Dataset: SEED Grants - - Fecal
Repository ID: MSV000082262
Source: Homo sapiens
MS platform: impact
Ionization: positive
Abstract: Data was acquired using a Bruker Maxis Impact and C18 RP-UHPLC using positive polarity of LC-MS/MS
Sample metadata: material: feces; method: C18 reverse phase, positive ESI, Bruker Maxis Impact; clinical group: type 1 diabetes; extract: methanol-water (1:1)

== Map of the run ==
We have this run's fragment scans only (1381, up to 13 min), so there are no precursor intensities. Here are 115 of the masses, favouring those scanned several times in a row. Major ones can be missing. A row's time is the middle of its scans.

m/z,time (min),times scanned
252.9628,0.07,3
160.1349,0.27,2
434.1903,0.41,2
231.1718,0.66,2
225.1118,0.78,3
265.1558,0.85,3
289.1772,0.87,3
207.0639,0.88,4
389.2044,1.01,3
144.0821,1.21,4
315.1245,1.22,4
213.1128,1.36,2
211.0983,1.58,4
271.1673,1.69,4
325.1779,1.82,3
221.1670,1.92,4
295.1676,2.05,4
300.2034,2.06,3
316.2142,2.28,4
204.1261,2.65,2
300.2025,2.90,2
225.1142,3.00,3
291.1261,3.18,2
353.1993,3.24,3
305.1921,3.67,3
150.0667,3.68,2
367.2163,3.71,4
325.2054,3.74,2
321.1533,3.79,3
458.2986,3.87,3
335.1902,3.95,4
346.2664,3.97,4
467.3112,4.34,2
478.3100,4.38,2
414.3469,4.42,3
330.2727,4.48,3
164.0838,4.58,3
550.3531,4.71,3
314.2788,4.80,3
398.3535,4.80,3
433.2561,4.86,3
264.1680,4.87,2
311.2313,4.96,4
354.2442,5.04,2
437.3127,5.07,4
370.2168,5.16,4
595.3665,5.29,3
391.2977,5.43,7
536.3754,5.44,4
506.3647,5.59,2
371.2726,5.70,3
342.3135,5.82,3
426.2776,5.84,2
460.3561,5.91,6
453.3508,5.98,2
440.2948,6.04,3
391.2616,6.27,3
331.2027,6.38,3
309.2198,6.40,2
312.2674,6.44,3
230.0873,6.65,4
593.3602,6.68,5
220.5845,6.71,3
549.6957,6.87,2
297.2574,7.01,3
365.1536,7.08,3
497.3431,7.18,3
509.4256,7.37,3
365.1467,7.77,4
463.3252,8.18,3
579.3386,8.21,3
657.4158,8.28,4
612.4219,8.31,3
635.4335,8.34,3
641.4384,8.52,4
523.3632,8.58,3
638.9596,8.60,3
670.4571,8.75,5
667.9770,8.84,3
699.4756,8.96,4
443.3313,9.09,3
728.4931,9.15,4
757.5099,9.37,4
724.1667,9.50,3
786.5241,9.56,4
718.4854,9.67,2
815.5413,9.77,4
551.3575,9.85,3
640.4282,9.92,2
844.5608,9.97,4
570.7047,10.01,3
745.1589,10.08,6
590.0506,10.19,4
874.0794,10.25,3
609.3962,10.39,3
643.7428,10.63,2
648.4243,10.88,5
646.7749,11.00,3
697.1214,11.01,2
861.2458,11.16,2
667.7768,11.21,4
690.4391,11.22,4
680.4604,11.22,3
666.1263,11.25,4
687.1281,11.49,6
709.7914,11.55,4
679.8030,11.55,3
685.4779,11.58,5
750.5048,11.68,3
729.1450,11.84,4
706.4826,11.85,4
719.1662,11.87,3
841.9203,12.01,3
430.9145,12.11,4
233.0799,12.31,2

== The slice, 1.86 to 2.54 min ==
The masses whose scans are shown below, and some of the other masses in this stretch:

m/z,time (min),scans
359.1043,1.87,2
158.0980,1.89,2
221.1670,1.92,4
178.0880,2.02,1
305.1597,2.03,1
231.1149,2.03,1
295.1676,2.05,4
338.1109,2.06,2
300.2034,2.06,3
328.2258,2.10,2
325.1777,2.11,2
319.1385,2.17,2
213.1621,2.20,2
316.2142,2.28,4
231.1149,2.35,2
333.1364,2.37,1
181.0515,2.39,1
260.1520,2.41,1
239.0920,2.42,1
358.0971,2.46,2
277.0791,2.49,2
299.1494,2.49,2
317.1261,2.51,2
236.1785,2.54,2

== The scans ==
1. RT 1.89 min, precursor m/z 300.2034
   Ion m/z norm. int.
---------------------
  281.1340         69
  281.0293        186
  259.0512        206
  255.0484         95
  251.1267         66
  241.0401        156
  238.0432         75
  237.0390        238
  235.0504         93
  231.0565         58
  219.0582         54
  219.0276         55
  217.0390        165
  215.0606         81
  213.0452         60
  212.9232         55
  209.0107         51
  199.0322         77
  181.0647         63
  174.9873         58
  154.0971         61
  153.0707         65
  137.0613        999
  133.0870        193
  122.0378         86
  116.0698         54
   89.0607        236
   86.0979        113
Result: [M+NH4]+ of C12H26O7, probably Hexaethylene glycol, OCCOCCOCCOCCOCCOCCO. This scan alone may not settle the call.
Structure candidates for C12H26O7 [M+NH4]+, most likely first:
- Hexaethylene glycol, OCCOCCOCCOCCOCCOCCO: 76%
- none of these: 24%
Fragment ions:
- 89.0607 C4H9O2+ (piece *CCOCCO)
- 133.0870 C6H13O3+ (piece *CCOCCOCCO)
- 137.0613 C8H9O2+

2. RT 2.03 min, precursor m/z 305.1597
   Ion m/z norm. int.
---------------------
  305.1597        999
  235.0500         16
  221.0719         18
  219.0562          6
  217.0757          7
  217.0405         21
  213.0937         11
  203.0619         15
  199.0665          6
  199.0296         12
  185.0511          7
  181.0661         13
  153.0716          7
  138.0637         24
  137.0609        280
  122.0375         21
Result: Appears at about the same time as scan 1, and together they fit one molecule, C12H26O7, as [M+NH4]+ there and [M+Na]+ here. [M+Na]+ of C12H26O7, probably Hexaethylene glycol, OCCOCCOCCOCCOCCOCCO. Another ion of the same compound would help confirm this.
Fragment ions:
- 137.0609 C8H9O2+
- 305.1597 C12H26NaO7+ precursor

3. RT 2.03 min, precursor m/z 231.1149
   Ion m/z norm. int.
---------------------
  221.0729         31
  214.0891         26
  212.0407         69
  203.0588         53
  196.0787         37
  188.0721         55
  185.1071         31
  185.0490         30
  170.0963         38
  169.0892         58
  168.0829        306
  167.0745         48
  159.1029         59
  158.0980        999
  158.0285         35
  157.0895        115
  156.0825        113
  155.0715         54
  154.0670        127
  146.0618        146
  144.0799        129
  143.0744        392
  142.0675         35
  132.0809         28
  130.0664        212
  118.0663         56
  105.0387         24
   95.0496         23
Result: Level 2: Tetrahydroharman-3-carboxylic acid | C13H14N2O2 | [M+H]+ | CC1NC(C(=O)O)Cc2c1[nH]c1ccccc21 No standard was run, so an isomer is possible. Compound class: Harmala alkaloids.
Fragment ions:
- 118.0663 C8H8N+ (loss of C5H7NO2)
- 130.0664 C9H8N+ indolylmethyl (quinolinium)
- 142.0675 C10H8N+ (loss of C3H7NO2)
- 146.0618 C9H8NO+ (loss of C4H7NO)
- 154.0670 C11H8N+ (loss of C2H7NO2)
- 156.0825 C11H10N+ (loss of C2H5NO2)
- 158.0980 C11H12N+ (loss of C2H3NO2)
- 168.0829 C12H10N+ (loss of CH5NO2)
- 170.0963 C12H12N+ (loss of CH3NO2)
- 188.0721 C11H10NO2+ (loss of C2H5N)
- 196.0787 C13H10NO+ (loss of H2O + NH3)
- 214.0891 C13H12NO2+ (loss of NH3)

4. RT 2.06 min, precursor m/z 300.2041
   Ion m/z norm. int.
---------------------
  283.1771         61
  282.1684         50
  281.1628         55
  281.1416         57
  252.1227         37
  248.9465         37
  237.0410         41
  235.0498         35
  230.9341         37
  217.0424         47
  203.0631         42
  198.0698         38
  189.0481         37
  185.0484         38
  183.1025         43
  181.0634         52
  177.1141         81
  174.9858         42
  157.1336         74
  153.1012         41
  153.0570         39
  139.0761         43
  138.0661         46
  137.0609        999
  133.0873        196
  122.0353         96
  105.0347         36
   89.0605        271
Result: [M+NH4]+ of C12H26O7, probably Hexaethylene glycol, OCCOCCOCCOCCOCCOCCO. Class: Organooxygen compounds.
Structure candidates for C12H26O7 [M+NH4]+, most likely first:
- Hexaethylene glycol, OCCOCCOCCOCCOCCOCCO: 88%
- none of these: 12%
Fragment ions:
- 89.0605 C4H9O2+ (piece *CCOCCO)
- 133.0873 C6H13O3+ (piece *CCOCCOCCO)
- 137.0609 C8H9O2+
- 139.0761 C8H11O2+
- 183.1025 C10H15O3+
- 283.1771 C12H27O7+ (loss of NH3)

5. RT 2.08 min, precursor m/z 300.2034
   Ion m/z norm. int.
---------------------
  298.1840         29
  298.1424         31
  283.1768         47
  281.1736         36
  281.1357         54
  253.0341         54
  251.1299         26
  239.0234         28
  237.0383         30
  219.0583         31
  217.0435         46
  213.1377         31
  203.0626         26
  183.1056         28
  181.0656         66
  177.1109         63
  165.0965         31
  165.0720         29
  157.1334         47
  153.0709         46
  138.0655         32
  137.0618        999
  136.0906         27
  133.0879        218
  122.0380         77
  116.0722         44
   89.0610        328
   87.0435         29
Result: [M+NH4]+ of C12H26O7, probably Hexaethylene glycol, OCCOCCOCCOCCOCCOCCO. Class: Organooxygen compounds.
Structure candidates for C12H26O7 [M+NH4]+, most likely first:
- Hexaethylene glycol, OCCOCCOCCOCCOCCOCCO: 90%
- none of these: 10%
Fragment ions:
- 89.0610 C4H9O2+ (piece *CCOCCO)
- 133.0879 C6H13O3+ (piece *CCOCCOCCO)
- 137.0618 C8H9O2+
- 283.1768 C12H27O7+ (loss of NH3)

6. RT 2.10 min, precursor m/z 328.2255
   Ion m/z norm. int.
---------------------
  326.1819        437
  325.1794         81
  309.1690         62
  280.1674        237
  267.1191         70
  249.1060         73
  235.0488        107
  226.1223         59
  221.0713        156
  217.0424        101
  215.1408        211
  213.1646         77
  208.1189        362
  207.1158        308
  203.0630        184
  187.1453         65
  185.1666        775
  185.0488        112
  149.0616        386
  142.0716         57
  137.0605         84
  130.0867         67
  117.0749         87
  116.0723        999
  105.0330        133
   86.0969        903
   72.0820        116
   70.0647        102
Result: Ion C16H30N3O4+, likely [M+H]+ of C16H29N3O4; structure open. Class: Carboxylic acids and derivatives.
Structure candidates for C16H29N3O4 [M+H]+, most likely first:
- Ile-Val-Pro, CCC(C)C(N)C(=O)NC(C(=O)N1CCCC1C(=O)O)C(C)C: 15%
- Leu-Val-Pro, CC(C)CC(N)C(=O)NC(C(=O)N1CCCC1C(=O)O)C(C)C: 11%
- Val-Leu-Pro, CC(C)CC(NC(=O)C(N)C(C)C)C(=O)N1CCCC1C(=O)O: 7%
- none of these: 67%
Fragment ions:
- 70.0647 C4H8N+
- 72.0820 C4H10N+
- 86.0969 C5H12N+
- 116.0723 C5H10NO2+
- 130.0867 C6H12NO2+ (loss of C10H18N2O2)
- 137.0605 C8H9O2+ (loss of C8H21N3O2)
- 149.0616 C9H9O2+
- 185.1666 C10H21N2O+ (loss of C6H9NO3)
- 187.1453 C9H19N2O2+ (loss of C7H11NO2)
- 215.1408 C10H19N2O3+ (loss of C6H11NO)
- 226.1223 C10H16N3O3+ (loss of C6H14O)
- 280.1674 C14H22N3O3+

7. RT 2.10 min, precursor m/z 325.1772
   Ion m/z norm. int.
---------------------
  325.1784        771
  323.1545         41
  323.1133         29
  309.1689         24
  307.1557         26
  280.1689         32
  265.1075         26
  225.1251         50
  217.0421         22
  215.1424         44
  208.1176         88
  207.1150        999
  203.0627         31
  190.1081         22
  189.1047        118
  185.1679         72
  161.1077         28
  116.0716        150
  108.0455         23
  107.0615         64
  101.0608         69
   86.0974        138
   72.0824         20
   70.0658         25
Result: Ranked ion formulas (unconfirmed): C16H25N2O5+ 0.17. By mass alone: 116.0716 C5H10NO2+, 86.0974 C5H12N+.

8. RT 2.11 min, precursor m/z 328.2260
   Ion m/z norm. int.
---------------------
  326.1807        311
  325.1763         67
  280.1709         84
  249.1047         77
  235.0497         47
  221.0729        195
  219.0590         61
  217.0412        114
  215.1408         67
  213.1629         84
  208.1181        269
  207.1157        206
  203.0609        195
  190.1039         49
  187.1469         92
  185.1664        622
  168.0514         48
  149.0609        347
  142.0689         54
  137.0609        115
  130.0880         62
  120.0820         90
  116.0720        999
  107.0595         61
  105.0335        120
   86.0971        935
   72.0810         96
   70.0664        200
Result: Ion C16H30N3O4+, likely [M+H]+ of C16H29N3O4; structure open. Class: Carboxylic acids and derivatives.
Structure candidates for C16H29N3O4 [M+H]+, most likely first:
- Leu-Val-Pro, CC(C)CC(N)C(=O)NC(C(=O)N1CCCC1C(=O)O)C(C)C: 19%
- Ile-Val-Pro, CCC(C)C(N)C(=O)NC(C(=O)N1CCCC1C(=O)O)C(C)C: 15%
- Val-Leu-Pro, CC(C)CC(NC(=O)C(N)C(C)C)C(=O)N1CCCC1C(=O)O: 8%
- Val-Ile-Pro, CCC(C)C(NC(=O)C(N)C(C)C)C(=O)N1CCCC1C(=O)O: 8%
- none of these: 50%
Fragment ions:
- 70.0664 C4H8N+
- 72.0810 C4H10N+
- 86.0971 C5H12N+
- 105.0335 C7H5O+
- 116.0720 C5H10NO2+
- 120.0820 C8H10N+
- 130.0880 C6H12NO2+ (loss of C10H18N2O2)
- 137.0609 C8H9O2+ (loss of C8H21N3O2)
- 149.0609 C9H9O2+
- 185.1664 C10H21N2O+ (loss of C6H9NO3)
- 187.1469 C9H19N2O2+ (loss of C7H11NO2)
- 213.1629 C11H21N2O2+ (loss of C5H9NO2)
- 215.1408 C10H19N2O3+ (loss of C6H11NO)
- 280.1709 C14H22N3O3+

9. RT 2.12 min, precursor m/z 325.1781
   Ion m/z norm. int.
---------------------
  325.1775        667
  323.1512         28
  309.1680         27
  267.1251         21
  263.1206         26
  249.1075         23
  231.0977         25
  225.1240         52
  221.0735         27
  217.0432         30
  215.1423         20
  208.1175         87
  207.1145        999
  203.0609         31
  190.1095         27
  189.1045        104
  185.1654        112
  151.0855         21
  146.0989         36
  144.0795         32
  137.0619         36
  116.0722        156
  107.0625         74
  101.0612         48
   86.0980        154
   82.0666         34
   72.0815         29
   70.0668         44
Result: Ranked ion formulas (unconfirmed): C16H25N2O5+ 0.12. By mass alone: 116.0722 C5H10NO2+, 86.0980 C5H12N+. Possible markers: 86.0980 (leucine or isoleucine immonium).

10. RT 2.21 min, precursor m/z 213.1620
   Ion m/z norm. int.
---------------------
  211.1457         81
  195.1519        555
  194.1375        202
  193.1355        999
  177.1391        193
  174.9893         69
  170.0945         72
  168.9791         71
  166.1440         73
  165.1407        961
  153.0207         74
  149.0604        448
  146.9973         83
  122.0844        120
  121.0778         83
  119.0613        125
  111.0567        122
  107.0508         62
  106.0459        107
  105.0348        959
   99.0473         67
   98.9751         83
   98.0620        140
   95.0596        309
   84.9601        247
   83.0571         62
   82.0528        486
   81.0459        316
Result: Ion C11H21N2O2+, likely [M+H]+ of C11H20N2O2; structure open.
Fragment ions:
- 81.0459 C4H5N2+ (loss of C7H16O2)
- 95.0596 C5H7N2+ (loss of C6H14O2)
- 98.0620 C5H8NO+ (loss of C6H13NO)
- 105.0348 C7H5O+
- 107.0508 C7H7O+
- 111.0567 C5H7N2O+ (loss of C6H14O)
- 165.1407 C10H17N2+ (loss of CH4O2)
- 177.1391 C11H17N2+ (loss of 2 H2O)
- 195.1519 C11H19N2O+ (loss of H2O)

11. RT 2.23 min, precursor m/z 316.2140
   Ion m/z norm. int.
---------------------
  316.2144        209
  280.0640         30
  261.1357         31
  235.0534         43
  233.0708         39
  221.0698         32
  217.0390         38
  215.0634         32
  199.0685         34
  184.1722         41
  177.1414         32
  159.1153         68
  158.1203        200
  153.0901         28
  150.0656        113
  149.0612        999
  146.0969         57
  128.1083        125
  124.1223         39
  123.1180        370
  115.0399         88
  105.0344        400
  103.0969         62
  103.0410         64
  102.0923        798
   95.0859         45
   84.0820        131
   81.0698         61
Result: Ion C16H30NO5+, likely [M+H]+ of C16H29NO5; structure open. Class: Fatty Acyls.
Structure candidates for C16H29NO5 [M+H]+, most likely first:
- COC(=O)CCC(=O)OCCN1C(C)(C)CC(O)CC1(C)C: 21%
- COC(=O)CCC(=O)OC1CC(C)(C)N(CCO)C(C)(C)C1 (in silico): 6%
- none of these: 73%
Fragment ions:
- 81.0698 C6H9+
- 84.0820 C5H10N+
- 95.0859 C7H11+
- 102.0923 C5H12NO+
- 103.0410 C4H7O3+
- 105.0344 C7H5O+
- 115.0399 C5H7O3+
- 123.1180 C9H15+ (loss of C7H15NO5)
- 128.1083 C7H14NO+ (loss of C9H16O4)
- 146.0969 C10H12N+
- 149.0612 C9H9O2+
- 158.1203 C8H16NO2+ (loss of C8H14O3)
- 184.1722 C11H22NO+ (loss of C5H8O4)
- 316.2144 C16H30NO5+ precursor

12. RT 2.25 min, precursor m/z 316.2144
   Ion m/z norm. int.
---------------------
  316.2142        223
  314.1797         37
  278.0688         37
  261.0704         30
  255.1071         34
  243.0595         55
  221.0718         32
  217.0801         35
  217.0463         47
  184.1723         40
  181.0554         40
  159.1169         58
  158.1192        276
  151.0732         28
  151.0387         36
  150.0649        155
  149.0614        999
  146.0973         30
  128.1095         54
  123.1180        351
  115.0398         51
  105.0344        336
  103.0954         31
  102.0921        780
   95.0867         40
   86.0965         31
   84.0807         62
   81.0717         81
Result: Ion C16H30NO5+, likely [M+H]+ of C16H29NO5; structure open. Class: Fatty Acyls.
Structure candidates for C16H29NO5 [M+H]+, most likely first:
- COC(=O)CCC(=O)OCCN1C(C)(C)CC(O)CC1(C)C: 21%
- COC(=O)CCC(=O)OC1CC(C)(C)N(CCO)C(C)(C)C1 (in silico): 6%
- none of these: 73%
Fragment ions:
- 81.0717 C6H9+
- 84.0807 C5H10N+
- 95.0867 C7H11+
- 102.0921 C5H12NO+
- 105.0344 C7H5O+
- 115.0398 C5H7O3+
- 123.1180 C9H15+ (loss of C7H15NO5)
- 128.1095 C7H14NO+ (loss of C9H16O4)
- 149.0614 C9H9O2+
- 158.1192 C8H16NO2+ (loss of C8H14O3)
- 159.1169 C12H15+
- 316.2142 C16H30NO5+ precursor

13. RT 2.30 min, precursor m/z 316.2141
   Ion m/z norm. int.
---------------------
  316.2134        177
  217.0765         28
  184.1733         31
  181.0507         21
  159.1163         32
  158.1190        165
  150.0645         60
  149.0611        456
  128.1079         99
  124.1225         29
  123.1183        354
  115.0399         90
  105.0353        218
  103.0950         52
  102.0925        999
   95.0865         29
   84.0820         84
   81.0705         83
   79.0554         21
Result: Ion C16H30NO5+, likely [M+H]+ of C16H29NO5; structure open. Class: Fatty Acyls.
Structure candidates for C16H29NO5 [M+H]+, most likely first:
- COC(=O)CCC(=O)OCCN1C(C)(C)CC(O)CC1(C)C: 21%
- COC(=O)CCC(=O)OC1CC(C)(C)N(CCO)C(C)(C)C1 (in silico): 6%
- none of these: 73%
Fragment ions:
- 81.0705 C6H9+
- 84.0820 C5H10N+
- 102.0925 C5H12NO+
- 105.0353 C7H5O+
- 115.0399 C5H7O3+
- 123.1183 C9H15+ (loss of C7H15NO5)
- 128.1079 C7H14NO+ (loss of C9H16O4)
- 149.0611 C9H9O2+
- 158.1190 C8H16NO2+ (loss of C8H14O3)

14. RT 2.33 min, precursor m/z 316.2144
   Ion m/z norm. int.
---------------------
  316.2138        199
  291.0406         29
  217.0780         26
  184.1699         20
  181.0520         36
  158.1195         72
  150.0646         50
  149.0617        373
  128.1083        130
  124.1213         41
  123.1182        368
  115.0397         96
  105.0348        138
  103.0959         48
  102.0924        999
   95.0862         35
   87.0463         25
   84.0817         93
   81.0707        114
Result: Ion C16H30NO5+, likely [M+H]+ of C16H29NO5; structure open. Class: Fatty Acyls.
Structure candidates for C16H29NO5 [M+H]+, most likely first:
- COC(=O)CCC(=O)OCCN1C(C)(C)CC(O)CC1(C)C: 21%
- COC(=O)CCC(=O)OC1CC(C)(C)N(CCO)C(C)(C)C1 (in silico): 6%
- none of these: 73%
Fragment ions:
- 81.0707 C6H9+
- 84.0817 C5H10N+
- 102.0924 C5H12NO+
- 105.0348 C7H5O+
- 115.0397 C5H7O3+
- 123.1182 C9H15+ (loss of C7H15NO5)
- 128.1083 C7H14NO+ (loss of C9H16O4)
- 149.0617 C9H9O2+
- 158.1195 C8H16NO2+ (loss of C8H14O3)
- 316.2138 C16H30NO5+ precursor

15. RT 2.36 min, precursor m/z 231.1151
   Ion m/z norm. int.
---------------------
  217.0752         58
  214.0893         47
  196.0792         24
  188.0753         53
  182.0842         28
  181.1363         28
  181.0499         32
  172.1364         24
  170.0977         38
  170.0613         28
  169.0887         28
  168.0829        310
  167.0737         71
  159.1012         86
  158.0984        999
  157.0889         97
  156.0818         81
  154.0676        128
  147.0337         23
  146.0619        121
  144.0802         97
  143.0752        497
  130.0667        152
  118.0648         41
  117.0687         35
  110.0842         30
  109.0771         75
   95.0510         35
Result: [M+H]+ of C13H14N2O2, probably Tetrahydroharman-3-carboxylic acid, CC1NC(C(=O)O)Cc2c1[nH]c1ccccc21. Class: Harmala alkaloids.
Structure candidates for C13H14N2O2 [M+H]+, most likely first:
- Tetrahydroharman-3-carboxylic acid, CC1NC(C(=O)O)Cc2c1[nH]c1ccccc21: 85%
- none of these: 15%
Fragment ions:
- 109.0771 C6H9N2+ (loss of C7H6O2)
- 118.0648 C8H8N+ (loss of C5H7NO2)
- 130.0667 C9H8N+ indolylmethyl (quinolinium)
- 146.0619 C9H8NO+ (loss of C4H7NO)
- 154.0676 C11H8N+ (loss of C2H7NO2)
- 156.0818 C11H10N+ (loss of C2H5NO2)
- 158.0984 C11H12N+ (loss of C2H3NO2)
- 168.0829 C12H10N+ (loss of CH5NO2)
- 214.0893 C13H12NO2+ (loss of NH3)

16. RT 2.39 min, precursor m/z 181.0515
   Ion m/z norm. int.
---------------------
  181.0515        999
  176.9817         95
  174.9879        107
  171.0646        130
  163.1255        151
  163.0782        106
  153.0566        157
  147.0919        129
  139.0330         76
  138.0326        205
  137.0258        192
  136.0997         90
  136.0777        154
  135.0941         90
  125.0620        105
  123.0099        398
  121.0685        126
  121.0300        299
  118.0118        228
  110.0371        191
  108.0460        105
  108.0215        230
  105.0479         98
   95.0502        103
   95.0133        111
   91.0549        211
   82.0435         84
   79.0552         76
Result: Ion C9H9O4+, likely [M+H-H2O]+ of C9H10O5; structure open. Class: Benzene and substituted derivatives. This scan alone may not settle the call.
Structure candidates for C9H10O5 [M+H-H2O]+, most likely first:
- Syringic acid, COc1cc(C(=O)O)cc(OC)c1O: 26%
- 3-Hydroxy-4,5-dimethoxybenzoic acid, COc1cc(C(=O)O)cc(O)c1OC: 3%
- none of these: 71%
Fragment ions:
- 79.0552 C6H7+ (loss of C3H2O4)
- 91.0549 C7H7+ (loss of C2H2O4)
- 95.0133 C5H3O2+ (loss of C4H6O2)
- 95.0502 C6H7O+ (loss of C3H2O3)
- 121.0300 C7H5O2+ (loss of C2H4O2)
- 125.0620 C7H9O2+ (loss of C2O2)
- 137.0258 C7H5O3+ (loss of C2H4O)
- 153.0566 C8H9O3+ (loss of CO)
- 181.0515 C9H9O4+ precursor

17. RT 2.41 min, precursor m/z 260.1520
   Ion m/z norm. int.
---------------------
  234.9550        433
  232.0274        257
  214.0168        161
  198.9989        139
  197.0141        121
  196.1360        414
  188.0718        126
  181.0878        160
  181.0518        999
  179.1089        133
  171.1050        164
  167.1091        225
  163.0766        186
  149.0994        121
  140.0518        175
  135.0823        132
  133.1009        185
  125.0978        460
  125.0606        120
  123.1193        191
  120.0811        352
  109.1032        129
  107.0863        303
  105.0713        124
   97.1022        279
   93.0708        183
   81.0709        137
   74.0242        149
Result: Precursor loses CH2O2 + H2O to 196.1360. By mass alone: 123.1193 C9H15+, 109.1032 C8H13+, 97.1022 C7H13+, 74.0242 C2H4NO2+.

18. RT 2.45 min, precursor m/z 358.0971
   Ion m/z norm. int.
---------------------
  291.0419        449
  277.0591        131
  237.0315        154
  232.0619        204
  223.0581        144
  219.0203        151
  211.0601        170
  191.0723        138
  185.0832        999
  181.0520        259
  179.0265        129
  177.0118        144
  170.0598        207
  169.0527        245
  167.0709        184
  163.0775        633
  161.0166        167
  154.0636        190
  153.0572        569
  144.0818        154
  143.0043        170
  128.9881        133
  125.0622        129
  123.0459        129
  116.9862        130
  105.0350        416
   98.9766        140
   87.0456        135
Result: Ranked ion formulas (unconfirmed): C15H20NO7S+ 0.26. By mass alone: 87.0456 C4H7O2+.

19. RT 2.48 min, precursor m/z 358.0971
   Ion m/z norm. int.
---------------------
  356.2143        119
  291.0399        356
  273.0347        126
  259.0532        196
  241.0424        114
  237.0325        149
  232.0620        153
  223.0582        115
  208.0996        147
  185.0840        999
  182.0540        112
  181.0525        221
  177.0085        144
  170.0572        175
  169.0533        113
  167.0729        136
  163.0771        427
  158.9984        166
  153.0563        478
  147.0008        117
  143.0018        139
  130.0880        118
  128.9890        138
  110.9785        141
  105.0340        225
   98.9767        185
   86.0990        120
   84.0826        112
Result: Ranked ion formulas (unconfirmed): C12H24NO7S2+ 0.79; C15H20NO7S+ 0.19. If right, neutral C12H23NO7S2, [M+H]+. Under C12H24NO7S2+: fragment formulas: 291.0399 C11H15O5S2+, 185.0840 C9H13O4+, 169.0533 C5H13O4S+, 167.0729 C9H11O3+, 163.0771 C10H11O2+, 158.9984 C2H7O6S+, 153.0563 C8H9O3+, 143.0018 C2H7O5S+, 130.0880 C6H12NO2+, 105.0340 C7H5O+, 98.9767 H3O4S+, 86.0990 C5H12N+, 84.0826 C5H10N+.

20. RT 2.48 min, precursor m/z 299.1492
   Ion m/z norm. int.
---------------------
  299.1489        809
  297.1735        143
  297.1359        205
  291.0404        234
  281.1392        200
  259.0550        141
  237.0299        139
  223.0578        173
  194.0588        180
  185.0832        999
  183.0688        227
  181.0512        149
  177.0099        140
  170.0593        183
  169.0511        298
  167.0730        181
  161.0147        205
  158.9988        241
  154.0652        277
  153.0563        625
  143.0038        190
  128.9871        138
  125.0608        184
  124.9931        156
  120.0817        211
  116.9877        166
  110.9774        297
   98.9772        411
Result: Precursor loses H2O to 281.1392.

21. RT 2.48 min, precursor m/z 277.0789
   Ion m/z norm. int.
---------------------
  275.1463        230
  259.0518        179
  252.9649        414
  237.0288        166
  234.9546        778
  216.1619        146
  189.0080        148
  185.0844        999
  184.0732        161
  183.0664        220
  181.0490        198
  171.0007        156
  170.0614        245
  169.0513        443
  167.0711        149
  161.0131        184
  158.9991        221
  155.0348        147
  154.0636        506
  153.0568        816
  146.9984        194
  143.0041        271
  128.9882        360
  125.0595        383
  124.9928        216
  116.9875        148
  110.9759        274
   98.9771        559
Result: Best ion formula, uncertain: C12H13N4O2S+. This scan alone may not settle the call.
Fragment ions:
- 154.0636 C6H8N3O2+ (loss of C6H5NS)
- 169.0513 C9H5N4+ (loss of C3H8O2S)
- 170.0614 C11H8NO+ (loss of CH5N3OS)
- 183.0664 C10H7N4+ (loss of C2H6O2S)
- 185.0844 C10H9N4+ (loss of C2H4O2S)

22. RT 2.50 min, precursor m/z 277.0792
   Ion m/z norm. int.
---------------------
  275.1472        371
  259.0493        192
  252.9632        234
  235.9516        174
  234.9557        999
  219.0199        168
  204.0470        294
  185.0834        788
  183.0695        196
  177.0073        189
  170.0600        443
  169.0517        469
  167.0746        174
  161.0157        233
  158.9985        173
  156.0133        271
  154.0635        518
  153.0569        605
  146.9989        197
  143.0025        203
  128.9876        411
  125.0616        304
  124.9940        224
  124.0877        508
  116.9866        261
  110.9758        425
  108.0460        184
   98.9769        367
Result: Ion C12H13N4O2S+, likely [M+H]+ of C12H12N4O2S; structure open. Class: Benzene and substituted derivatives. This scan alone may not settle the call.
Fragment ions:
- 108.0460 C6H6NO+ (loss of C6H7N3OS)
- 124.0877 C6H10N3+ (loss of C6H3NO2S)
- 125.0616 C7H9O2+ (loss of C5H4N4S)
- 154.0635 C6H8N3O2+ (loss of C6H5NS)
- 156.0133 C6H6NO2S+ (loss of C6H7N3)
- 169.0517 C9H5N4+ (loss of C3H8O2S)
- 185.0834 C10H9N4+ (loss of C2H4O2S)

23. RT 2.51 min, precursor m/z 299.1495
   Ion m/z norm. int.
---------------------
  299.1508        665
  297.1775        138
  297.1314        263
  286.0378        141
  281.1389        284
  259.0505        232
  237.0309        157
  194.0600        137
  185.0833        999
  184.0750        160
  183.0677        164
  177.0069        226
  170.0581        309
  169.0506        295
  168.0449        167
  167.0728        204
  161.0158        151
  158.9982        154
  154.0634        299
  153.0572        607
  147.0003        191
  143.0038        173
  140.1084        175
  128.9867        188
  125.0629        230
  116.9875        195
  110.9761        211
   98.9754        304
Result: Precursor loses H2O to 281.1389.

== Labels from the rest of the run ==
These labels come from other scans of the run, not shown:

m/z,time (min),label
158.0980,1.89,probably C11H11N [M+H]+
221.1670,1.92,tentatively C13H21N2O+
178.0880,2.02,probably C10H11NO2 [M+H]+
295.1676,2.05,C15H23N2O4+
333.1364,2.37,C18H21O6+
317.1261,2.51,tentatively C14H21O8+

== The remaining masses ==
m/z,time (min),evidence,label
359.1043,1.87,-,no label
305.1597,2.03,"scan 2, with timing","probably [M+Na]+ of the molecule that gives 300.2034 (likely Hexaethylene glycol), usually a lab contaminant"
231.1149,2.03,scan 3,"putatively Tetrahydroharman-3-carboxylic acid, C13H14N2O2 [M+H]+"
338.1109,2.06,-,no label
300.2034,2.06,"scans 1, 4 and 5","likely Hexaethylene glycol, C12H26O7 [M+NH4]+, usually a lab contaminant"
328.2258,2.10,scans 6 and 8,probably C16H29N3O4 [M+H]+
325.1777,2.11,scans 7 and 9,no label
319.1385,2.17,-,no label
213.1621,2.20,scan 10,probably C11H20N2O2 [M+H]+
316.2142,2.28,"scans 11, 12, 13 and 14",probably C16H29NO5 [M+H]+
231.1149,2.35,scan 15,"likely Tetrahydroharman-3-carboxylic acid, C13H14N2O2 [M+H]+"
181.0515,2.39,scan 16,probably C9H10O5 [M+H-H2O]+
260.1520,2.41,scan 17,no label
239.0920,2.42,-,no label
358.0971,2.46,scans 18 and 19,no label
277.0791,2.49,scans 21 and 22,probably C12H12N4O2S [M+H]+
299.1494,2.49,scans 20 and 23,no label
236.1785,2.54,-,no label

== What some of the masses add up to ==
- At 2.06 min, 2 masses probably come from one molecule, likely Hexaethylene glycol (C12H26O7), usually a lab contaminant: 300.2034 [M+NH4]+ and 305.1597 [M+Na]+.